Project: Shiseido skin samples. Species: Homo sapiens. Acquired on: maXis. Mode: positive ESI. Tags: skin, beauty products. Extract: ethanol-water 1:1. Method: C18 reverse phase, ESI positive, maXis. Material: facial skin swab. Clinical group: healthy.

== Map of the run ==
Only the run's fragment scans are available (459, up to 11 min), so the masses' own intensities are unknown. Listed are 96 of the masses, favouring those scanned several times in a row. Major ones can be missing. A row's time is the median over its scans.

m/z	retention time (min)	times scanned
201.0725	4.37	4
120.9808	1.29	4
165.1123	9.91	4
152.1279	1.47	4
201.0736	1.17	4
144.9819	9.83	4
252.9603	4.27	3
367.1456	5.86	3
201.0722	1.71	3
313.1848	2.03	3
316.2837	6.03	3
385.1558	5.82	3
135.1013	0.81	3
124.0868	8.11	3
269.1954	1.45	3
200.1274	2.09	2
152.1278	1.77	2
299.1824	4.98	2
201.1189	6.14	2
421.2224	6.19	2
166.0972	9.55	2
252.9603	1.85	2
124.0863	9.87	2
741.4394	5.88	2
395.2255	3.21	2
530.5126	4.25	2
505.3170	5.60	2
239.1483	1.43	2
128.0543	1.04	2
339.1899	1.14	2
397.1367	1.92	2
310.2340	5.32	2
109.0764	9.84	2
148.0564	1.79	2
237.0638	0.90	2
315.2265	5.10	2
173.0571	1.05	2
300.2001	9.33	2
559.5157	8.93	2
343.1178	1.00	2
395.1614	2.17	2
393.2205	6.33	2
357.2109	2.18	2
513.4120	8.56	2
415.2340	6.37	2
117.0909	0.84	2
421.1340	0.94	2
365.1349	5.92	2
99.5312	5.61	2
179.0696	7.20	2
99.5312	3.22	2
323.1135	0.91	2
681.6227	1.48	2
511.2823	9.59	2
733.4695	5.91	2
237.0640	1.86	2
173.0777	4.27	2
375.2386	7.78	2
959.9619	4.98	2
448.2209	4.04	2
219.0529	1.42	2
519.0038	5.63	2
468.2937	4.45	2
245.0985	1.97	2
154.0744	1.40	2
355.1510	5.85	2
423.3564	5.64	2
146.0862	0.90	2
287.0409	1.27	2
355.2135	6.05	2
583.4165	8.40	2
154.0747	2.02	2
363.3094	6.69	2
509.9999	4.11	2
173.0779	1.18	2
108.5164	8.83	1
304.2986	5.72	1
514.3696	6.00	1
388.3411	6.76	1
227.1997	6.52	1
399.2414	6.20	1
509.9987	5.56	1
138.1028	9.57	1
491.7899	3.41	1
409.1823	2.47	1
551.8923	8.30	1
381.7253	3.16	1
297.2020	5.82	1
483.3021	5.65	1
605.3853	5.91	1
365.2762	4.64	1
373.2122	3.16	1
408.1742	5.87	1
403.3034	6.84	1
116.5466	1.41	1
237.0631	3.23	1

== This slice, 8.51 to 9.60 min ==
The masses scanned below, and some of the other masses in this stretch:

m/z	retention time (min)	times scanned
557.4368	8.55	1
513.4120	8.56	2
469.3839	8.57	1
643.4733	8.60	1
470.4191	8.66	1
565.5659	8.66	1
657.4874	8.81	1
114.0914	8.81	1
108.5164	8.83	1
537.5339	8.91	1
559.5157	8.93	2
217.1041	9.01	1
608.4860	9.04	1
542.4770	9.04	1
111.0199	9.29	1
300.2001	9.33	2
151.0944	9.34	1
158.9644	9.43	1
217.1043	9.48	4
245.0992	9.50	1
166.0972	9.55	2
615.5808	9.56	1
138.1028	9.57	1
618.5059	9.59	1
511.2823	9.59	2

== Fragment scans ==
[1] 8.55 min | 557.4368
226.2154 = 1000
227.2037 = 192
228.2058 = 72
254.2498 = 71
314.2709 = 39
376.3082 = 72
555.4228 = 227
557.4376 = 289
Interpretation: Best ion formula, uncertain: C30H62NaO7+. Another ion of the same compound would help confirm this. Some main peaks are unassigned, so the spectrum may be mixed.

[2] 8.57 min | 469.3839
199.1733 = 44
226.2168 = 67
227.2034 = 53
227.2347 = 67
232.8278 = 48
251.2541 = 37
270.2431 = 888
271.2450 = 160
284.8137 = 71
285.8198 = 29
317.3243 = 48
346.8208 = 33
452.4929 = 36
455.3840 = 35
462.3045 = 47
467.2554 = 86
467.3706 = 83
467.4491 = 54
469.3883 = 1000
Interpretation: Best ion formula, uncertain: C26H54NaO5+. Another ion of the same compound would help confirm this.

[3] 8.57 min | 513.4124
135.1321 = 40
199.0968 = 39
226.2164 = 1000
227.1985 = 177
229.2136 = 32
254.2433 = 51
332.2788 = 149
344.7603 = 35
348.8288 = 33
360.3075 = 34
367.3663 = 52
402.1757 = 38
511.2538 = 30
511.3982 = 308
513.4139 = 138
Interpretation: Composition C28H58NaO6+; not identified further. Another ion of the same compound would help confirm this. Some main peaks are unassigned, so the spectrum may be mixed.

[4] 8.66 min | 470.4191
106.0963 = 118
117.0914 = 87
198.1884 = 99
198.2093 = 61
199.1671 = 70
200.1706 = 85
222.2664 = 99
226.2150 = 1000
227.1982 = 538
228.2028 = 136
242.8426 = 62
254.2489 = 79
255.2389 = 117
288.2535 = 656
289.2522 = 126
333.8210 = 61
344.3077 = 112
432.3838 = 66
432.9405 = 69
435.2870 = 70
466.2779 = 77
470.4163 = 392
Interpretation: Best ion formula, uncertain: C28H56NO4+. (p = 0.67).
Fragment ions: m/z 117.0914 C6H13O2+; m/z 199.1671 C12H23O2+; m/z 226.2150 C14H28NO+; m/z 227.1982 C14H27O2+; m/z 254.2489 C16H32NO+; m/z 288.2535 C16H34NO3+; m/z 470.4163 C28H56NO4+ precursor

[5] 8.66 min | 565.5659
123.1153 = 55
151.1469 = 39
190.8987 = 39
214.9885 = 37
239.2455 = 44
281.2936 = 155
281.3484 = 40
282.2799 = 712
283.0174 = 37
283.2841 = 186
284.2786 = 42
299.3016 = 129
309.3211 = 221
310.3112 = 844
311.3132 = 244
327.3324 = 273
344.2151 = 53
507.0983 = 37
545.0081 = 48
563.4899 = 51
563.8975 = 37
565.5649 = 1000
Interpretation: Likely N-[2-(hexadecanoylamino)ethyl]octadecanamide, CCCCCCCCCCCCCCCCCC(=O)NCCNC(=O)CCCCCCCCCCCCCCC or a close isomer (C36H72N2O2, [M+H]+). (p = 0.74). Likely class: Fatty Acyls. This scan alone may not settle the call.
Fragment ions: m/z 123.1153 C9H15+; m/z 151.1469 C11H19+; m/z 239.2455 C15H31N2+; m/z 281.2936 C18H37N2+; m/z 282.2799 C18H36NO+; m/z 310.3112 C20H40NO+; m/z 565.5649 C36H73N2O2+ precursor

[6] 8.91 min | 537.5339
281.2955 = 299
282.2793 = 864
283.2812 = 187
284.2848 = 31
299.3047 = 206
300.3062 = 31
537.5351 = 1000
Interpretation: [M+H]+ of C34H68N2O2; a weak lead is N-[2-(hexadecanoylamino)ethyl]hexadecanamide, CCCCCCCCCCCCCCCC(=O)NCCNC(=O)CCCCCCCCCCCCCCC or something close to it. (p = 0.68). Likely class: Fatty Acyls.
Fragment ions: m/z 281.2955 C18H37N2+; m/z 282.2793 C18H36NO+; m/z 299.3047 C18H39N2O+; m/z 537.5351 C34H69N2O2+ precursor

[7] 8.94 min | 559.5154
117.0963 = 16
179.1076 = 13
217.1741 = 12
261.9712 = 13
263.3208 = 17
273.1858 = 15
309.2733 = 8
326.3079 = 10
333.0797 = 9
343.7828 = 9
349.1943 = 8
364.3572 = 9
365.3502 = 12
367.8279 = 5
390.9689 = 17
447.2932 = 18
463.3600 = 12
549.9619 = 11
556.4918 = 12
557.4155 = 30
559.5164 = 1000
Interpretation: Comes out with scan 6, and together they fit one molecule, C34H68N2O2, as [M+H]+ there and [M+Na]+ here. The ion is then C34H68N2NaO2+.

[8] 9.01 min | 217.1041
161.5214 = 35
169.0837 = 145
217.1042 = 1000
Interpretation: Likely inorganic or metal-containing ion. This scan alone may not settle the call. (p = 0.75)

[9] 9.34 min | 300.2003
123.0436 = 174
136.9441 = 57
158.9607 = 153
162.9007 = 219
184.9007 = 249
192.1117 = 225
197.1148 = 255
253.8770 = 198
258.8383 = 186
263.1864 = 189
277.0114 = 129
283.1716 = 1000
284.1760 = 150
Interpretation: Best ion formula, uncertain: C12H30NO7+. This scan alone may not settle the call.

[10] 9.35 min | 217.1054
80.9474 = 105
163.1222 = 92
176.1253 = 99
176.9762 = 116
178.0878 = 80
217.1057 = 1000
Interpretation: Likely inorganic or metal-containing ion. This scan alone may not settle the call. (p = 0.77)

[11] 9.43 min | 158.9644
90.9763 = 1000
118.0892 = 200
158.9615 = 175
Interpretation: Likely salt cluster ion. This scan alone may not settle the call. (p = 0.95)

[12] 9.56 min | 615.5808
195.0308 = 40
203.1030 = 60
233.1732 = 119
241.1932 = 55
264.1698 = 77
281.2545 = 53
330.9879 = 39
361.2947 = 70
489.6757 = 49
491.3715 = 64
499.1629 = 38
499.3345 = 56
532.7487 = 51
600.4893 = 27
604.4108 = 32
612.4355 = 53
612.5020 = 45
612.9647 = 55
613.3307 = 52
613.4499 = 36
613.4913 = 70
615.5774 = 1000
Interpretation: Best ion formula, uncertain: C38H76N2NaO2+. Another ion of the same compound would help confirm this.

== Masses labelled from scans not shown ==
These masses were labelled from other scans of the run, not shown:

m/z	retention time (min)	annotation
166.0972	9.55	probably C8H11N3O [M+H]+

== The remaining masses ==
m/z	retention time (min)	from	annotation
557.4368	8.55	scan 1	tentatively C30H62NaO7+ (the spectrum may be mixed)
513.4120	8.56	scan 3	probably C28H58NaO6+ (the spectrum may be mixed)
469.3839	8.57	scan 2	tentatively C26H54NaO5+
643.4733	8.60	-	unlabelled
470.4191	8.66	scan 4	tentatively C28H56NO4+
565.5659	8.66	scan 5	likely N-[2-(hexadecanoylamino)ethyl]octadecanamide or an isomer, C36H72N2O2 [M+H]+, usually a lab contaminant
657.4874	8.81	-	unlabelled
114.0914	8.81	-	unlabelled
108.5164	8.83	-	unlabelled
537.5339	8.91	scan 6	tentatively N-[2-(hexadecanoylamino)ethyl]hexadecanamide or an isomer, C34H68N2O2 [M+H]+, usually a lab contaminant
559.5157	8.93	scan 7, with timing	probably [M+Na]+ of the molecule that gives 537.5339 (tentatively N-[2-(hexadecanoylamino)ethyl]hexadecanamide or an isomer), usually a lab contaminant
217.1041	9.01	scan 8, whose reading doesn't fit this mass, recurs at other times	unlabelled (perhaps background, or a peak's tail)
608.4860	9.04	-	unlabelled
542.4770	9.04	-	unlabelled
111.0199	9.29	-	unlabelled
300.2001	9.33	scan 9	tentatively C12H30NO7+
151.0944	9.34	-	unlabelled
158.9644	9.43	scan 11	probably a salt cluster ion
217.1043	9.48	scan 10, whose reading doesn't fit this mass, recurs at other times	unlabelled (perhaps background, or a peak's tail)
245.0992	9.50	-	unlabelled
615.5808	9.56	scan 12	tentatively C38H76N2NaO2+
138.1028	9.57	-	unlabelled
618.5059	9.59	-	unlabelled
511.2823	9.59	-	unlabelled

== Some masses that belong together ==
- At 8.91 min, 2 masses probably come from one molecule, tentatively N-[2-(hexadecanoylamino)ethyl]hexadecanamide or an isomer (C34H68N2O2), usually a lab contaminant: 537.5339 [M+H]+ and 559.5157 [M+Na]+.